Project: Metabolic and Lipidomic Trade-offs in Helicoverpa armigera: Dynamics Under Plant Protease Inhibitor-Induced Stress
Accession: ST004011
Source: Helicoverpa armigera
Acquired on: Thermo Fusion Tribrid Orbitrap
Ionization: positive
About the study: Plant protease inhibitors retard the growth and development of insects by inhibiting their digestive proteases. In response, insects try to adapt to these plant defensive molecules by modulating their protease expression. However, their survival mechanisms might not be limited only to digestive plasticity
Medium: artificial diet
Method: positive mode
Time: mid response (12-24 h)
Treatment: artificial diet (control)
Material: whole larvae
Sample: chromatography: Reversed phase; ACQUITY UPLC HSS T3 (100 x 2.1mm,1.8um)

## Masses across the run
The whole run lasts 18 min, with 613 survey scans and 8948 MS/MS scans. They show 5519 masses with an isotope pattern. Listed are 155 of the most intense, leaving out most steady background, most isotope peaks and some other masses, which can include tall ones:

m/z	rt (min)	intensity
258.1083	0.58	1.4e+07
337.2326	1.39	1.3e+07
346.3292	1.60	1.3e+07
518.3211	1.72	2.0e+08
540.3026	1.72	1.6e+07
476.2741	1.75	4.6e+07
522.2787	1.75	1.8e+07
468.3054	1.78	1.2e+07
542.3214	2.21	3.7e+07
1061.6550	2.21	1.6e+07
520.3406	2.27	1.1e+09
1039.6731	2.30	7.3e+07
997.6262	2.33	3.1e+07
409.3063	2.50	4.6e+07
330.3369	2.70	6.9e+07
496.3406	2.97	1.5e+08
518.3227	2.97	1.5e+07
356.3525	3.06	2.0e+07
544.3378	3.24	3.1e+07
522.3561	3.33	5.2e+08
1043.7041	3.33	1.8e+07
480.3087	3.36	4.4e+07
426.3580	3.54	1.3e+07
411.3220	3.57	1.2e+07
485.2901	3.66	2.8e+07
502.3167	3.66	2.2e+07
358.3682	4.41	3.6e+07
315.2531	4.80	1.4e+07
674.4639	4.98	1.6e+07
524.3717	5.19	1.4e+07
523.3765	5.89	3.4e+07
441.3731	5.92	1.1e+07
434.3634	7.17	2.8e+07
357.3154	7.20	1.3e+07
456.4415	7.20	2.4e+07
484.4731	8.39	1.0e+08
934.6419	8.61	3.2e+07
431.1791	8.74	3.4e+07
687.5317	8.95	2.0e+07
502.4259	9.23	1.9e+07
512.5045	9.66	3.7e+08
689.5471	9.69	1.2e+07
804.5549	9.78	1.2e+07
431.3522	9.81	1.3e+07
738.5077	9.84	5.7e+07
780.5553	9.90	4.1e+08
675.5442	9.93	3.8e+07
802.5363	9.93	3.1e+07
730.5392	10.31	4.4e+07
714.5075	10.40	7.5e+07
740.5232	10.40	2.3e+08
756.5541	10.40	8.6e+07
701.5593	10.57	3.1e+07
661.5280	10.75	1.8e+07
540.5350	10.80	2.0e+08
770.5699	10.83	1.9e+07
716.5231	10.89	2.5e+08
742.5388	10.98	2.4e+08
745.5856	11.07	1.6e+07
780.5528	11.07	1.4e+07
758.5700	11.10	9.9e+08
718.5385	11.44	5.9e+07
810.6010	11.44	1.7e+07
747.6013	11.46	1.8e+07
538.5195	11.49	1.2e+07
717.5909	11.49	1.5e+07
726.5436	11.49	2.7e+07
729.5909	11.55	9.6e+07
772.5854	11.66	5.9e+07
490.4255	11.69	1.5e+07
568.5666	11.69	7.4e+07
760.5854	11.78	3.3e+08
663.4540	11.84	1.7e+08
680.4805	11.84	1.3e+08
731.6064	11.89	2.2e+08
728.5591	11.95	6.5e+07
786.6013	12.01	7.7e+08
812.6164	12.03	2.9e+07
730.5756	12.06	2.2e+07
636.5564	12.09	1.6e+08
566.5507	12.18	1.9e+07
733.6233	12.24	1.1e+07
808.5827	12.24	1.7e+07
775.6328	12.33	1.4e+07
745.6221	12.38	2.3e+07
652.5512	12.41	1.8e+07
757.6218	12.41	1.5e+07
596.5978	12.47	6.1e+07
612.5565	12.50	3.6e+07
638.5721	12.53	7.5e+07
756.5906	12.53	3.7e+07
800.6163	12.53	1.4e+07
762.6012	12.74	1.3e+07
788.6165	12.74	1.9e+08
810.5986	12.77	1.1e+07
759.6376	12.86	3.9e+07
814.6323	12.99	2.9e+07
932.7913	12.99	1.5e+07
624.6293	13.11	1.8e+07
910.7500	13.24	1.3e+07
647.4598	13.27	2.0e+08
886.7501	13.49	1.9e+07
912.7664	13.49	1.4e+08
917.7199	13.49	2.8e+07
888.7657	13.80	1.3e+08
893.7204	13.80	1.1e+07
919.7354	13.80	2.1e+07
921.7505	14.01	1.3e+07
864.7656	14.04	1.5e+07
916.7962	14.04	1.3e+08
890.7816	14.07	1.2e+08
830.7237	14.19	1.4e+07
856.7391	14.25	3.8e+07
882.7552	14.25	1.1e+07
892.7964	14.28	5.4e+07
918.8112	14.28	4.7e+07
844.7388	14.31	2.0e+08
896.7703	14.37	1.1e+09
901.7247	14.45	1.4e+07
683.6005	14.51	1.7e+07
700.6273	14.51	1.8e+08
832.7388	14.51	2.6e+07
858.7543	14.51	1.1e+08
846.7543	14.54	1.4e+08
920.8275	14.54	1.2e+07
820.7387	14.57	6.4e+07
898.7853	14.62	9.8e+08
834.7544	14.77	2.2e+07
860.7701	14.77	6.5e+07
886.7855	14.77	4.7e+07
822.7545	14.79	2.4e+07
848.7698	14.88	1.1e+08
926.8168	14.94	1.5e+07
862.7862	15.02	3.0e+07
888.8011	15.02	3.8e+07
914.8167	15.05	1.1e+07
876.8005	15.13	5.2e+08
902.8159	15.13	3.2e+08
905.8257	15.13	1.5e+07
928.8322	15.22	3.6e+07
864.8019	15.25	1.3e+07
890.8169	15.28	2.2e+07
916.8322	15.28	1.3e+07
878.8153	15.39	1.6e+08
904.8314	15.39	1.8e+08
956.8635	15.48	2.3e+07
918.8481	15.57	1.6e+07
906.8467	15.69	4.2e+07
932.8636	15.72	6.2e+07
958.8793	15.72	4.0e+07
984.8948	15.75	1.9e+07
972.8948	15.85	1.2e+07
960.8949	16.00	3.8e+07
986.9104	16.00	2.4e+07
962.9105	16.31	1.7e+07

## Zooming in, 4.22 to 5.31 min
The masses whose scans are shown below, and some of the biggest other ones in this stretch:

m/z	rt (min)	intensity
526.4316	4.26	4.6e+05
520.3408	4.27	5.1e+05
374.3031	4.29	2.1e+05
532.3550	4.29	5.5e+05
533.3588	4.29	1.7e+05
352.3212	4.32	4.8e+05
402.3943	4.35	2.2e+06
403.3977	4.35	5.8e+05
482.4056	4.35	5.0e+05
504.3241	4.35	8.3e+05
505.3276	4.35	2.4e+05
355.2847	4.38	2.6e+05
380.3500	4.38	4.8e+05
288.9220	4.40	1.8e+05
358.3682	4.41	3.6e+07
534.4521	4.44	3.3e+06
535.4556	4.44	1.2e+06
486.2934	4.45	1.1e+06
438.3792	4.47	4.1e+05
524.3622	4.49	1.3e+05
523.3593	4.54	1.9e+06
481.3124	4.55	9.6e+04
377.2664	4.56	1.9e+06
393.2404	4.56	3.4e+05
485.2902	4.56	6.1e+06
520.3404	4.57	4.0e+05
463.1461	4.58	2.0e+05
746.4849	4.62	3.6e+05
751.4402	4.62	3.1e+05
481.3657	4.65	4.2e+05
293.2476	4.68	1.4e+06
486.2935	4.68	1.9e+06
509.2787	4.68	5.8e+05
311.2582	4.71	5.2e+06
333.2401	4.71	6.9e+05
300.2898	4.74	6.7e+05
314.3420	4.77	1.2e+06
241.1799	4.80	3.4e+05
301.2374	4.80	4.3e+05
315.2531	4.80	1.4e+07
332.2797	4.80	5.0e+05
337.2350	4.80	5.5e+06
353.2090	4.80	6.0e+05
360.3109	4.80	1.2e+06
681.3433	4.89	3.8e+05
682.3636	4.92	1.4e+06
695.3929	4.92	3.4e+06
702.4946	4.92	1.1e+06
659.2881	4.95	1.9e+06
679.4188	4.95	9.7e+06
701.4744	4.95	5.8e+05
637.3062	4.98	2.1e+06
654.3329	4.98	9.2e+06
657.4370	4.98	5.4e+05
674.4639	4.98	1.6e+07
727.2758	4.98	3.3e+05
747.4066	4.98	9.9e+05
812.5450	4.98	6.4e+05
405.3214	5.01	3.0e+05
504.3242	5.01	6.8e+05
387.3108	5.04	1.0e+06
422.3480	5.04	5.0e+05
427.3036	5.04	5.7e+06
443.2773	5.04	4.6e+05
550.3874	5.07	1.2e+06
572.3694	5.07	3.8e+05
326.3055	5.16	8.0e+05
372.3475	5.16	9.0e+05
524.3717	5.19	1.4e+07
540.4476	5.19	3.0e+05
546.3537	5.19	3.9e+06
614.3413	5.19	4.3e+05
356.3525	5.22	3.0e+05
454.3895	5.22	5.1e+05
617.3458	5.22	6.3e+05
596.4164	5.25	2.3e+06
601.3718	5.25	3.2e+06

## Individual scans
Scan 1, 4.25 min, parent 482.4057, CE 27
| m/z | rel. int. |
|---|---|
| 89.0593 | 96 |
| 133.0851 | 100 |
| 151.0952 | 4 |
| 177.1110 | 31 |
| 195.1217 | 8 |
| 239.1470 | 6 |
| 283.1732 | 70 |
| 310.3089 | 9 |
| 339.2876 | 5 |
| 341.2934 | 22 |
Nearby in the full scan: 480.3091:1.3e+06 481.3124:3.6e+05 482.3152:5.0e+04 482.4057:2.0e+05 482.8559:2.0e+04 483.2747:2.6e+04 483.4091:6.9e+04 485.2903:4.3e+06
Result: Ion C25H56NO7+, likely [M+NH4]+ of C25H52O7; structure open. Class: Organooxygen compounds.
Structure candidates for C25H52O7 [M+NH4]+, most likely first:
CCCCCCCCCCCCCOCCOCCOCCOCCOCCOCCO, p=27%
CCCCCCCCCCCC(C)OCCOCCOCCOCCOCCOCCO (in silico), p=8%
something else, p=65%
Peaks:
283.1732 C12H27O7+
239.1470 C10H23O6+
195.1217 C8H19O5+

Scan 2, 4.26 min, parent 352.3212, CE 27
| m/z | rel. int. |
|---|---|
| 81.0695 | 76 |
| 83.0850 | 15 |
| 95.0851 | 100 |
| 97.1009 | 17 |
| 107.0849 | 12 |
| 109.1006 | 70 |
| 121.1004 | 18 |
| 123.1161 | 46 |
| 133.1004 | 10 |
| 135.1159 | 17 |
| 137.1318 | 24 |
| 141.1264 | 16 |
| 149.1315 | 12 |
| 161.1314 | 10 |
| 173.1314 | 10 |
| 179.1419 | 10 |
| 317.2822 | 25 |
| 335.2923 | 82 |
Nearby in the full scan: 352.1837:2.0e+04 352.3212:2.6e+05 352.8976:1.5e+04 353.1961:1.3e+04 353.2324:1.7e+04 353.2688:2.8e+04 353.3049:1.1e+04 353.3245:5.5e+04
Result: A weak lead: FA 22:3, C22H38O2, [M+NH4]+.
Peaks:
335.2923 C22H39O2+ (loss of NH3)
317.2822 C22H37O+ (loss of H2O + NH3)
179.1419 C12H19O+
173.1314 C13H17+
161.1314 C12H17+
149.1315 C11H17+
141.1264 C9H17O+
137.1318 C10H17+
135.1159 C10H15+
133.1004 C10H13+
123.1161 C9H15+
121.1004 C9H13+
109.1006 C8H13+
107.0849 C8H11+
97.1009 C7H13+
95.0851 C7H11+
83.0850 C6H11+
81.0695 C6H9+

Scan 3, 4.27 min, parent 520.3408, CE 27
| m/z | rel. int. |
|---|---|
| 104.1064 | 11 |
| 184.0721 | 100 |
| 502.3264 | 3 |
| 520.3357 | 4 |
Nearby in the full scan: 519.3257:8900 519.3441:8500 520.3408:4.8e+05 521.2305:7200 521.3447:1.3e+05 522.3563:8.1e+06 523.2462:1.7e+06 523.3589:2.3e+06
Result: Ion C26H51NO7P+, likely [M+H]+ of C26H50NO7P; structure open. Class: Glycerophospholipids.
Peaks:
520.3357 precursor
184.0721 C5H15NO4P+
104.1064 C5H14NO+

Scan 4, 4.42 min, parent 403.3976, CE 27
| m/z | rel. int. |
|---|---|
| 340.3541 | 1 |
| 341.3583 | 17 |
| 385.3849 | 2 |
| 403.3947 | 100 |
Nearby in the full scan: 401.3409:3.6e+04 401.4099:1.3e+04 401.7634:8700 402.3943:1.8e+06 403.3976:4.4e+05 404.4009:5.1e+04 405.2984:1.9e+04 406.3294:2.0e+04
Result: Composition C24H52NO3+; not identified further. What was isolated is the M+1 isotope of that ion.

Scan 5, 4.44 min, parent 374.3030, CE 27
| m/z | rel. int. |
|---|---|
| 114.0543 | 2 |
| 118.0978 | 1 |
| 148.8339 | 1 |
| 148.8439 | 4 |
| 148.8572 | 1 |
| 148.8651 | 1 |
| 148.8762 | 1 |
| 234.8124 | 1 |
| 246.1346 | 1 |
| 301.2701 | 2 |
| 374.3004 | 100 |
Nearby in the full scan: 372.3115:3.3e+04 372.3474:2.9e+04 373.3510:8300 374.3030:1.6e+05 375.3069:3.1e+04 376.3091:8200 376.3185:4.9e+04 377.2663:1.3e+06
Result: Composition C22H41NNaO2+; not identified further. This ion alone may not settle the call.

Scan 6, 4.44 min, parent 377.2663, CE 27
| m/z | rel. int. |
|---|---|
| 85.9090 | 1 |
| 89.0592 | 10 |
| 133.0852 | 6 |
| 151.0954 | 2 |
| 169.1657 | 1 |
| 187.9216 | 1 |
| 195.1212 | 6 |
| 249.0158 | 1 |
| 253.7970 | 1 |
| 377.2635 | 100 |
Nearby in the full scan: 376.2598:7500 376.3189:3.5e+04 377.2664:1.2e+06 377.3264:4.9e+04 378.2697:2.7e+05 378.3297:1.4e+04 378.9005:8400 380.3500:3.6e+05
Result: Low-mass fragments fit 133.0852 C6H13O3+, 89.0592 C4H9O2+. Possible markers: 133.0852 (polyethylene glycol unit), 89.0592 (polyethylene glycol unit).

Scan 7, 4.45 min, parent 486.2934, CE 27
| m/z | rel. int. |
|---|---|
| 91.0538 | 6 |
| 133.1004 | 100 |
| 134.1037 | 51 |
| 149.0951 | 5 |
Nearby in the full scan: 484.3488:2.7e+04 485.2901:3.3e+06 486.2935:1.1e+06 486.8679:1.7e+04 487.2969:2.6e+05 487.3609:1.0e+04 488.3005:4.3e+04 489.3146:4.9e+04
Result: [M+H]+ of C29H40O6; best candidate, uncertain: CCCc1ccc(C2OC(C(O)CO)C3OC(c4ccc(CCC)cc4)OC(CCC)C3O2)cc1. Class: Benzene and substituted derivatives. What was isolated is the M+1 isotope of that ion.

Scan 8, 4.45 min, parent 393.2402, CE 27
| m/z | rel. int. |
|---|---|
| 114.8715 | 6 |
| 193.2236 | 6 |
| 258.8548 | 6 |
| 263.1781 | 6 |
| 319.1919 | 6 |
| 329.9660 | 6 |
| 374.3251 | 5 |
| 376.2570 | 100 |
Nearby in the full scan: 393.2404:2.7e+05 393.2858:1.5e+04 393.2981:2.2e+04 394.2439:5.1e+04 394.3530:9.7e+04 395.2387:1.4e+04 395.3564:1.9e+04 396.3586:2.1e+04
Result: Composition C21H38KO4+; not identified further. This ion alone may not settle the call. Much of the strong signal is not assigned to this ion.

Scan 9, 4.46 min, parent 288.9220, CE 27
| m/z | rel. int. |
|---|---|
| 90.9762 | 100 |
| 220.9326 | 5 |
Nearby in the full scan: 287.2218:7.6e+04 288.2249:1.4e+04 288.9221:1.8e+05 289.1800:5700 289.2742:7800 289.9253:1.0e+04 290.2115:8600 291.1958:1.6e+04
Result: Likely inorganic or metal-containing ion.

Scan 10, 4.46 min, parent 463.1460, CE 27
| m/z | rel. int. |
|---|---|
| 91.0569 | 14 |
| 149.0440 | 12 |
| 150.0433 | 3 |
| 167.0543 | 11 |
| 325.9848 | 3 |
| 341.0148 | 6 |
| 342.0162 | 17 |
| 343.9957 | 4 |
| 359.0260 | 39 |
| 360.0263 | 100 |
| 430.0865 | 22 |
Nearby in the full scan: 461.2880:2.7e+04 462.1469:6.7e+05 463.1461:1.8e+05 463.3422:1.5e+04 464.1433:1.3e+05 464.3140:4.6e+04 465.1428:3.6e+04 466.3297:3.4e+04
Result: Likely siloxane background ion.

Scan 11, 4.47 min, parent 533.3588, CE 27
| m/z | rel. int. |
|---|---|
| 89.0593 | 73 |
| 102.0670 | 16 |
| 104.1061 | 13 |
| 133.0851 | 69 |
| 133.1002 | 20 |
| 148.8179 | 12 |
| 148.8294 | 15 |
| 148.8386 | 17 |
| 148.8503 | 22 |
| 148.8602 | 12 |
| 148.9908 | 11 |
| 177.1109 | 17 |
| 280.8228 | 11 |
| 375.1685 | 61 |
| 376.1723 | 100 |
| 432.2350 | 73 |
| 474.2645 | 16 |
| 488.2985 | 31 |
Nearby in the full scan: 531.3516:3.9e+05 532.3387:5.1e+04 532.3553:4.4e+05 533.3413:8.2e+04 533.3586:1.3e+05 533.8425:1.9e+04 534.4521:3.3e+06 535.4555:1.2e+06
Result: Formula candidates: C30H49N2O6+, score 0.56. Assuming C30H49N2O6+: fragments: 488.2985 C28H42NO6+, 432.2350 C24H34NO6+, 376.1723 C20H26NO6+, 133.1002 C10H13+, 104.1061 C5H14NO+. Neutral losses: C2H7N to 488.2985.

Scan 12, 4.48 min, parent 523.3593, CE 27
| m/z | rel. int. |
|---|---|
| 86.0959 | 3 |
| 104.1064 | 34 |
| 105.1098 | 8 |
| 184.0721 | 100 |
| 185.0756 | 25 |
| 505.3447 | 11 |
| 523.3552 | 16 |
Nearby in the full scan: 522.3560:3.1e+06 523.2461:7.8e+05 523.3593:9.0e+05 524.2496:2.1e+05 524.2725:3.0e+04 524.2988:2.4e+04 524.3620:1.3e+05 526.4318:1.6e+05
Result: Composition C26H53NO7P+; not identified further. Class: Glycerophospholipids. What was isolated is the M+1 isotope of that ion.

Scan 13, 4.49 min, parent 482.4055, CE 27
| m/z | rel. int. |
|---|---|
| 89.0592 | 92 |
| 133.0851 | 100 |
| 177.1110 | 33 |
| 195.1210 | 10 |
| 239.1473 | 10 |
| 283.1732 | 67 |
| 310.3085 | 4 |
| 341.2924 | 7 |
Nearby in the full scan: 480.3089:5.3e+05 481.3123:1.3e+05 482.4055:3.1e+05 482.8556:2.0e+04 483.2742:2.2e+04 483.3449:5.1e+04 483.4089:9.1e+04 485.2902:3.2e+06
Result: Ion C25H56NO7+, likely [M+NH4]+ of C25H52O7; structure open. Class: Organooxygen compounds.
Structure candidates for C25H52O7 [M+NH4]+, most likely first:
CCCCCCCCCCCCCOCCOCCOCCOCCOCCOCCO, p=27%
CCCCCCCCCCCC(C)OCCOCCOCCOCCOCCOCCO (in silico), p=8%
something else, p=65%
Peaks:
283.1732 C12H27O7+
239.1473 C10H23O6+
195.1210 C8H19O5+

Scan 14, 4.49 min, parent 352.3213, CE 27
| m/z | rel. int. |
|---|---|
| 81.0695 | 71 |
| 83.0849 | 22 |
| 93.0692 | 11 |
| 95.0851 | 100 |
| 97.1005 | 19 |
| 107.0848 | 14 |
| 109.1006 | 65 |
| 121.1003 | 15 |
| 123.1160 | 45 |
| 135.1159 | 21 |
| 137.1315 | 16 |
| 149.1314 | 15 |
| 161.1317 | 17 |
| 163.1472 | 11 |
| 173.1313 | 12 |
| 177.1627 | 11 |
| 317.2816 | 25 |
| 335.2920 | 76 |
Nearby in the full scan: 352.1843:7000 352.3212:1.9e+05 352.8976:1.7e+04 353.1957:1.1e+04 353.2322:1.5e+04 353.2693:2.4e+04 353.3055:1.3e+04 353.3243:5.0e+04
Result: A weak lead: FA 22:3, C22H38O2, [M+NH4]+.
Peaks:
335.2920 C22H39O2+ (loss of NH3)
317.2816 C22H37O+ (loss of H2O + NH3)
177.1627 C13H21+
173.1313 C13H17+
163.1472 C12H19+
161.1317 C12H17+
149.1314 C11H17+
137.1315 C10H17+
135.1159 C10H15+
123.1160 C9H15+
121.1003 C9H13+
109.1006 C8H13+
107.0848 C8H11+
97.1005 C7H13+
95.0851 C7H11+
93.0692 C7H9+
83.0849 C6H11+
81.0695 C6H9+

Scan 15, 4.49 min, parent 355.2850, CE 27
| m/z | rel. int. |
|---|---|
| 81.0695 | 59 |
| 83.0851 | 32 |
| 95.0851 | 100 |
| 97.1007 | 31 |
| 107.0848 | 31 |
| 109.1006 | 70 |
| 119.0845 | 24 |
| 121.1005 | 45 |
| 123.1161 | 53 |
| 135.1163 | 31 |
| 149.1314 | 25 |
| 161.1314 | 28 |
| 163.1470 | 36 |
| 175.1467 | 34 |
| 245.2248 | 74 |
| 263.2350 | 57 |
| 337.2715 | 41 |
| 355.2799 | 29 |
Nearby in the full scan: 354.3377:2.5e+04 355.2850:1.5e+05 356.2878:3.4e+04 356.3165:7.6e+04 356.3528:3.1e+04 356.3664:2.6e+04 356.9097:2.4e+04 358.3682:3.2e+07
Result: Ion C21H39O4+, likely [M+H]+ of C21H38O4; structure open.
Peaks:
355.2799 precursor
337.2715 C21H37O3+ (loss of H2O)
263.2350 C18H31O+ (loss of C3H8O3)
245.2248 C18H29+
175.1467 C13H19+
163.1470 C12H19+
161.1314 C12H17+
149.1314 C11H17+
135.1163 C10H15+
123.1161 C9H15+
121.1005 C9H13+
119.0845 C9H11+
109.1006 C8H13+
107.0848 C8H11+
97.1007 C7H13+
95.0851 C7H11+
83.0851 C6H11+
81.0695 C6H9+

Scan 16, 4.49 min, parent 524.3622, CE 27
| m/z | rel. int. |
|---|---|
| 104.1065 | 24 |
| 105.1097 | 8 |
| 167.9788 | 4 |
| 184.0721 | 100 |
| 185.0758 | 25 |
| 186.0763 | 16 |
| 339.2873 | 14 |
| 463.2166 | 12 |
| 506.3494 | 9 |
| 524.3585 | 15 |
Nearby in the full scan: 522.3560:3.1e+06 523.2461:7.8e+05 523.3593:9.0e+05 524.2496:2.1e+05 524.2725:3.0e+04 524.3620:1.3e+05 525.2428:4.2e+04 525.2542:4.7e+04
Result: Composition C26H53NO7P+; not identified further. Class: Glycerophospholipids. What was isolated is the M+2 isotope of that ion. The spectrum may be mixed.

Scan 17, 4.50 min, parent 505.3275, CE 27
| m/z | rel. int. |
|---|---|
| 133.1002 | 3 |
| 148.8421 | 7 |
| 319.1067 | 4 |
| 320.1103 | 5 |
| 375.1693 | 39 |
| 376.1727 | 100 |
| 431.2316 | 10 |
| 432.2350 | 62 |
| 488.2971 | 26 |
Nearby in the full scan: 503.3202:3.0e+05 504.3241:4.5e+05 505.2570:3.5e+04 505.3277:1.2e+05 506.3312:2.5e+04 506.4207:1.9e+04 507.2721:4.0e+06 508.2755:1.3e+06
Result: Best ion formula, uncertain: C26H50O7P+. This ion alone may not settle the call. Much of the strong signal is not assigned to this ion.

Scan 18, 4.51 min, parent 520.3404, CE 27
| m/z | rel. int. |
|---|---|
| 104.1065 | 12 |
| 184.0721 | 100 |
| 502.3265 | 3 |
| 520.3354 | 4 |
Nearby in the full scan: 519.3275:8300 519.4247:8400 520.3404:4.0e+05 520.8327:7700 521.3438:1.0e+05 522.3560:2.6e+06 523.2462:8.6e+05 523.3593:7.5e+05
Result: Ion C26H51NO7P+, likely [M+H]+ of C26H50NO7P; structure open. Class: Glycerophospholipids.
Peaks:
520.3354 precursor
184.0721 C5H15NO4P+
104.1065 C5H14NO+

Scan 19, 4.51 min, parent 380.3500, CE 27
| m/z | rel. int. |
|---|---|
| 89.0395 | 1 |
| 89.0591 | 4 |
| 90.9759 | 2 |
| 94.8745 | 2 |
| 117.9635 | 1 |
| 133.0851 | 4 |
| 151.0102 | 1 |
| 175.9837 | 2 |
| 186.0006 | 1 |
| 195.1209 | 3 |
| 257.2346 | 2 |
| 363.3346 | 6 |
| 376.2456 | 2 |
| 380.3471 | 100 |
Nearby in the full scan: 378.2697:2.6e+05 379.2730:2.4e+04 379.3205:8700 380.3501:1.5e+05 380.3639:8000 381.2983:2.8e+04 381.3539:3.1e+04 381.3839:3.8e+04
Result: Composition C22H47NNaO2+; not identified further. This ion alone may not settle the call.

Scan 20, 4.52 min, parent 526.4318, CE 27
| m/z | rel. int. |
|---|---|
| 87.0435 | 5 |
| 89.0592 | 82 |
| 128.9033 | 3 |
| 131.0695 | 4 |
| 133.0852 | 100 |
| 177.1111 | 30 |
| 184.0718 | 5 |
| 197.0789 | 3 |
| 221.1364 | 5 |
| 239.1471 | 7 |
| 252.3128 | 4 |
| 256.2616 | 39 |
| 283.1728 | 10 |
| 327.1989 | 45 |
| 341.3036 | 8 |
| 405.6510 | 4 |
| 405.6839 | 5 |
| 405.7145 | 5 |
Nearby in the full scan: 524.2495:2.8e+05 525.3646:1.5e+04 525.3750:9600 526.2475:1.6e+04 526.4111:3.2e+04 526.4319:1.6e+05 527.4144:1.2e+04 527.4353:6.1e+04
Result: Best ion formula, uncertain: C27H60NO8+. Class: Organooxygen compounds.
Peaks:
327.1989 C14H31O8+
283.1728 C12H27O7+
256.2616 C16H34NO+
239.1471 C10H23O6+
87.0435 C4H7O2+

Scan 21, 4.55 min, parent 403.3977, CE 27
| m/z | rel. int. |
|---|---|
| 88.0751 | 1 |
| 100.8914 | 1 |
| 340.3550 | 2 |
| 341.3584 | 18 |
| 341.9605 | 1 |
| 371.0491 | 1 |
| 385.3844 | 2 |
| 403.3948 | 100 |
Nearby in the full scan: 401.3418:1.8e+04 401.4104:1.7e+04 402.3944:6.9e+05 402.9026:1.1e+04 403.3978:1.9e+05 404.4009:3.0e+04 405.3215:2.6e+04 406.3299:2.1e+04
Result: Composition C24H52NO3+; not identified further. What was isolated is the M+1 isotope of that ion.

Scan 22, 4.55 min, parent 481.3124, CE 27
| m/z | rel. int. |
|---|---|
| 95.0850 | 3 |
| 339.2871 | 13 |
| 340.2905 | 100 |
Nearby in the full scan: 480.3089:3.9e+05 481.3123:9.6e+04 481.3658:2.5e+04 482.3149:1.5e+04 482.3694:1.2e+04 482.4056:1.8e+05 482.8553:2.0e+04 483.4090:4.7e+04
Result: Composition C23H47NO7P+; not identified further. What was isolated is the M+1 isotope of that ion.

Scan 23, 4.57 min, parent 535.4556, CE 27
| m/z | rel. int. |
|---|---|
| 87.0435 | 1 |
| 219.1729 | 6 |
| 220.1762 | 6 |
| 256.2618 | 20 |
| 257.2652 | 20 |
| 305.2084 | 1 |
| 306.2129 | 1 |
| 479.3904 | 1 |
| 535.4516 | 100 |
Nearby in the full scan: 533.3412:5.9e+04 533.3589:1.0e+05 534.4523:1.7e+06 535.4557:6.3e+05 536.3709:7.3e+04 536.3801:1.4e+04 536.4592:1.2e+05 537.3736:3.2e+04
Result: Best ion formula, uncertain: C33H60NO4+. What was isolated is the M+1 isotope of that ion.

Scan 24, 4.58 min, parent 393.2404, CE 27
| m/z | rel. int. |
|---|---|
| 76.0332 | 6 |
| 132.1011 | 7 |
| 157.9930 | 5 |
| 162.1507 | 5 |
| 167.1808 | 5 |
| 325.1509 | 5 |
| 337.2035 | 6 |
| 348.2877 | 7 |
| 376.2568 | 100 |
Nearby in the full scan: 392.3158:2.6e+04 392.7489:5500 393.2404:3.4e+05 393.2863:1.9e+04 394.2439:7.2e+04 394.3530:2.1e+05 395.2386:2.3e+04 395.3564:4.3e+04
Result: Composition C21H38KO4+; not identified further. This ion alone may not settle the call. Much of the strong signal is not assigned to this ion.

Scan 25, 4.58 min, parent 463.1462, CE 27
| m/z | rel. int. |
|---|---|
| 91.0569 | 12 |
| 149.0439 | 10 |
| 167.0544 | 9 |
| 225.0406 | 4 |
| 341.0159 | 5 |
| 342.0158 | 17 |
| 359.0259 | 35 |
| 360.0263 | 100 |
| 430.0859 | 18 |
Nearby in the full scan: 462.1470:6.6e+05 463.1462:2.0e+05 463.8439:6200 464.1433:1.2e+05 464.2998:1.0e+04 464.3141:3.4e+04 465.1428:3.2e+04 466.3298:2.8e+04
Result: Likely siloxane background ion.

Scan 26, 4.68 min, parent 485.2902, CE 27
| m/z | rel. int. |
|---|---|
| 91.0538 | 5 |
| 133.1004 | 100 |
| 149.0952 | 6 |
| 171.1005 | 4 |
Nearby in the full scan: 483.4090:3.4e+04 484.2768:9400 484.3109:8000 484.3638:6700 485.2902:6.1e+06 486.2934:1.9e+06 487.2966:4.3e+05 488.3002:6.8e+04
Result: C29H40O6, [M+H]+: O1C(c2ccc(CCC)cc2)OC2C(CCC)OC(c3ccc(CCC)cc3)OC2C1C(O)CO or an isomer (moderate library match). Class: Benzenoids > Benzene and substituted derivatives.
Peaks:
149.0952 C10H13O+
133.1004 C10H13+
91.0538 C7H7+

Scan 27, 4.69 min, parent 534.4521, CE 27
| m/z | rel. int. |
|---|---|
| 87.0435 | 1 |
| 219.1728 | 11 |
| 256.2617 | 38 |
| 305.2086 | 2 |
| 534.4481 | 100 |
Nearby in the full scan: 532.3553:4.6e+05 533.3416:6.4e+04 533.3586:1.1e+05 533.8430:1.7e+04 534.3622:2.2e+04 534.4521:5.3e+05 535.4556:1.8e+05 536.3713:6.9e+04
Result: Best ion formula, uncertain: C33H60NO4+. Class: Fatty Acyls.
Peaks:
534.4481 precursor
305.2086 C19H29O3+
256.2617 C16H34NO+
219.1728 C15H23O+

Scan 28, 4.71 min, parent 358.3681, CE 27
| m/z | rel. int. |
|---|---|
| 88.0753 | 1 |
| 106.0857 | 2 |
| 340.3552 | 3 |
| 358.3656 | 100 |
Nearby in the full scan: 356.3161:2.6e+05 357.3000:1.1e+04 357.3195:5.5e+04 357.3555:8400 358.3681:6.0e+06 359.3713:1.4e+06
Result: Composition C22H48NO2+; not identified further.
Peaks:
358.3656 precursor
340.3552 C22H46NO+ (loss of H2O)

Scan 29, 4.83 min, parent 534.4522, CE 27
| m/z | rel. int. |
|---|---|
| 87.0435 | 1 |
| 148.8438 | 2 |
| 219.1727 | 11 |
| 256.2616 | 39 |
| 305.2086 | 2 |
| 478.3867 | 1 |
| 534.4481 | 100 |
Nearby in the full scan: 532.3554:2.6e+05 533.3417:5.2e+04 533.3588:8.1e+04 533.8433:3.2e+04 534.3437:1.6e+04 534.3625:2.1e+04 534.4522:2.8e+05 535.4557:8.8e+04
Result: Best ion formula, uncertain: C33H60NO4+.
Peaks:
534.4481 precursor
305.2086 C19H29O3+
256.2616 C16H34NO+
219.1727 C15H23O+

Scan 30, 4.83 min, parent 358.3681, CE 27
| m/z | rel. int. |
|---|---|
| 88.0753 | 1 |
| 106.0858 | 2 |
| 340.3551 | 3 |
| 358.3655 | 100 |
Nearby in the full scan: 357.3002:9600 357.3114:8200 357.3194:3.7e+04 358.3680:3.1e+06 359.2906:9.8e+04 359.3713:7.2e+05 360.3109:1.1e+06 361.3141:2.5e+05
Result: Composition C22H48NO2+; not identified further.
Peaks:
358.3655 precursor
340.3551 C22H46NO+ (loss of H2O)

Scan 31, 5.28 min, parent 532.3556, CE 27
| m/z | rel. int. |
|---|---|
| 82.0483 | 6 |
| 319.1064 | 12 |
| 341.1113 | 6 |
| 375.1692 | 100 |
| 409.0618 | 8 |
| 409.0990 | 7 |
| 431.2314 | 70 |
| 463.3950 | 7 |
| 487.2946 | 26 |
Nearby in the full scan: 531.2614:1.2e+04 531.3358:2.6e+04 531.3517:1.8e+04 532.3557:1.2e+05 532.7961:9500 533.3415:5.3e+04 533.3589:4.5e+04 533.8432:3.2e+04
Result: Best ion formula, uncertain: C31H48NO6+. What was isolated is the M+2 isotope of that ion.

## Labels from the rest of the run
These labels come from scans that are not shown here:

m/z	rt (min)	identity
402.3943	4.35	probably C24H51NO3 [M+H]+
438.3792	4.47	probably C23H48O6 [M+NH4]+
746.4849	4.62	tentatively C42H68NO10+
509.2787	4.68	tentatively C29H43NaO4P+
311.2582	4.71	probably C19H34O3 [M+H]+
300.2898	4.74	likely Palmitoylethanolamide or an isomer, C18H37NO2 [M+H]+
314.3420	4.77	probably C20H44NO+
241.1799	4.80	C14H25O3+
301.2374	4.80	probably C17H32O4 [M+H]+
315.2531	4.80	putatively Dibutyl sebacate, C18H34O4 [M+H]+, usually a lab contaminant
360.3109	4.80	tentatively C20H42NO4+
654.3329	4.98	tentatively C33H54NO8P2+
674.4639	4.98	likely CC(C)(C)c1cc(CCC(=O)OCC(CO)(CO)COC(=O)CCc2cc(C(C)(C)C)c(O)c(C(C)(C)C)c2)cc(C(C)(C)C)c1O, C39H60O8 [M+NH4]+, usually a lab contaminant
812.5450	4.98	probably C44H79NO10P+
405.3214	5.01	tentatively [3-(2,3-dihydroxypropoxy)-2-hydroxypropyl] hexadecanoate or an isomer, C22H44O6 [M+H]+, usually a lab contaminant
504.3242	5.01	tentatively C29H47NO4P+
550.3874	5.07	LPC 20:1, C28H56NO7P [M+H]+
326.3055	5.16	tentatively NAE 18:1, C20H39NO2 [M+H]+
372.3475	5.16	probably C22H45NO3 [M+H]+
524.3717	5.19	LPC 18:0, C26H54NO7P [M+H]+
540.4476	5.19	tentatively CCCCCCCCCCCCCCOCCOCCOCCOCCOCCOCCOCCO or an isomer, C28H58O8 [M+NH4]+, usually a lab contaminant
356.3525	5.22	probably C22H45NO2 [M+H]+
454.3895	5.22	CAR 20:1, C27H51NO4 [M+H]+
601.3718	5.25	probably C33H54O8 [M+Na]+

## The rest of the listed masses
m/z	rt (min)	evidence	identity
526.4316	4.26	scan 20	tentatively C27H60NO8+
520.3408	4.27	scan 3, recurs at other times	probably C26H50NO7P [M+H]+ (perhaps background, or a peak's tail)
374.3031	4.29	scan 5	probably C22H41NNaO2+
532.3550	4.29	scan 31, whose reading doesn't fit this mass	not assigned
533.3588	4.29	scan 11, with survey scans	probably an isotope peak of 532.3550
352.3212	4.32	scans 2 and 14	tentatively FA 22:3, C22H38O2 [M+NH4]+
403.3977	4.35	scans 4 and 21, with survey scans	probably an isotope peak of 402.3943
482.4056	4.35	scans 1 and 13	probably C25H52O7 [M+NH4]+
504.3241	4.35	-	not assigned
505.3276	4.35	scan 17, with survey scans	probably an isotope peak of 504.3241, and not the ion that its scan alone suggests
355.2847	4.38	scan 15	probably C21H38O4 [M+H]+
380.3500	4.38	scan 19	probably C22H47NNaO2+
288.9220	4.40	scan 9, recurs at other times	probably an inorganic or metal-containing ion (perhaps background, or a peak's tail)
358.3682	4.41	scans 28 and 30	C22H48NO2+
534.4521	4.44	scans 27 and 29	tentatively C33H60NO4+
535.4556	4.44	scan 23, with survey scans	probably an isotope peak of 534.4521
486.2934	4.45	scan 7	perhaps an isotope peak of C29H41O6+
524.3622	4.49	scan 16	perhaps an isotope peak of C26H53NO7P+
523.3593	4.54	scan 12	perhaps an isotope peak of C26H53NO7P+
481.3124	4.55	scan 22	perhaps an isotope peak of C23H47NO7P+
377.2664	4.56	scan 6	not assigned
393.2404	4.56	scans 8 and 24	probably C21H38KO4+ (the spectrum may be mixed)
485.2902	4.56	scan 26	tentatively CCCc1ccc(C2OC(C(O)CO)C3OC(c4ccc(CCC)cc4)OC(CCC)C3O2)cc1 or an isomer, C29H40O6 [M+H]+
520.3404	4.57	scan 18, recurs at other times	probably C26H50NO7P [M+H]+ (perhaps background, or a peak's tail)
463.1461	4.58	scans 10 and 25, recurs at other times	probably a siloxane background ion (perhaps background, or a peak's tail)
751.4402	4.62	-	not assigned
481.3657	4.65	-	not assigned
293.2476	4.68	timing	probably [M+H-H2O]+ of the molecule that gives 311.2582 (C19H34O3)
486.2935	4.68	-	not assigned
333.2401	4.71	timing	probably [M+Na]+ of the molecule that gives 311.2582 (C19H34O3)
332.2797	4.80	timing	probably [M+NH4]+ of the molecule that gives 315.2531 (putatively Dibutyl sebacate), usually a lab contaminant
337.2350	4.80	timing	probably [M+Na]+ of the molecule that gives 315.2531 (putatively Dibutyl sebacate), usually a lab contaminant
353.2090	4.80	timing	probably [M+K]+ of the molecule that gives 315.2531 (putatively Dibutyl sebacate), usually a lab contaminant
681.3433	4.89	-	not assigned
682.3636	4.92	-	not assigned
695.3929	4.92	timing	probably [M+K]+ of the molecule that gives 674.4639 (C39H60O8), usually a lab contaminant
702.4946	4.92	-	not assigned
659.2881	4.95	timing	probably [M+Na]+ of the molecule that gives 654.3329 (tentatively C33H50O8P2)
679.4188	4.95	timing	probably [M+Na]+ of the molecule that gives 674.4639 (C39H60O8), usually a lab contaminant
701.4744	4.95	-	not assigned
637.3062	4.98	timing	probably [M+H]+ of the molecule that gives 654.3329 (tentatively C33H50O8P2)
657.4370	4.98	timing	probably [M+H]+ of the molecule that gives 674.4639 (C39H60O8), usually a lab contaminant
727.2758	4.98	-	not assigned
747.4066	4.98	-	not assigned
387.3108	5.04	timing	probably [M+H-H2O]+ of the molecule that gives 405.3214 (C22H44O6), usually a lab contaminant
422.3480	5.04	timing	probably [M+NH4]+ of the molecule that gives 405.3214 (C22H44O6), usually a lab contaminant
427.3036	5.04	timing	probably [M+Na]+ of the molecule that gives 405.3214 (C22H44O6), usually a lab contaminant
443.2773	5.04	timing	probably [M+K]+ of the molecule that gives 405.3214 (C22H44O6), usually a lab contaminant
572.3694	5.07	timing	probably [M+Na]+ of the molecule that gives 550.3874 (LPC 20:1)
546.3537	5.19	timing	probably [M+Na]+ of the molecule that gives 524.3717 (LPC 18:0)
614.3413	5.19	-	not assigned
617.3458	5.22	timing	probably [M+K]+ of the molecule that gives 601.3718 (C33H54O8)
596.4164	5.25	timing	probably [M+NH4]+ of the molecule that gives 601.3718 (C33H54O8)

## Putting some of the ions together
- At 4.71 min, 3 masses probably come from one molecule, C19H34O3: 311.2582 [M+H]+, 333.2401 [M+Na]+ and 293.2476 [M+H-H2O]+.
- At 4.80 min, 4 masses probably come from one molecule, putatively Dibutyl sebacate (C18H34O4), usually a lab contaminant: 315.2531 [M+H]+, 337.2350 [M+Na]+, 332.2797 [M+NH4]+ and 353.2090 [M+K]+.
- At 4.98 min, 4 masses probably come from one molecule, likely CC(C)(C)c1cc(CCC(=O)OCC(CO)(CO)COC(=O)CCc2cc(C(C)(C)C)c(O)c(C(C)(C)C)c2)cc(C(C)(C)C)c1O (C39H60O8), usually a lab contaminant: 674.4639 [M+NH4]+, 657.4370 [M+H]+, 679.4188 [M+Na]+ and 695.3929 [M+K]+.
- At 4.98 min, 3 masses probably come from one molecule, C33H50O8P2: 654.3329 [M+NH4]+, 637.3062 [M+H]+ and 659.2881 [M+Na]+.
- At 5.01 min, 5 masses probably come from one molecule, tentatively [3-(2,3-dihydroxypropoxy)-2-hydroxypropyl] hexadecanoate or an isomer (C22H44O6), usually a lab contaminant: 405.3214 [M+H]+, 427.3036 [M+Na]+, 422.3480 [M+NH4]+, 443.2773 [M+K]+ and 387.3108 [M+H-H2O]+.
- At 5.07 min, 2 masses probably come from one molecule, LPC 20:1 (C28H56NO7P): 550.3874 [M+H]+ and 572.3694 [M+Na]+.
- At 5.19 min, 2 masses probably come from one molecule, LPC 18:0 (C26H54NO7P): 524.3717 [M+H]+ and 546.3537 [M+Na]+.
- At 5.25 min, 3 masses probably come from one molecule, C33H54O8: 601.3718 [M+Na]+, 596.4164 [M+NH4]+ and 617.3458 [M+K]+.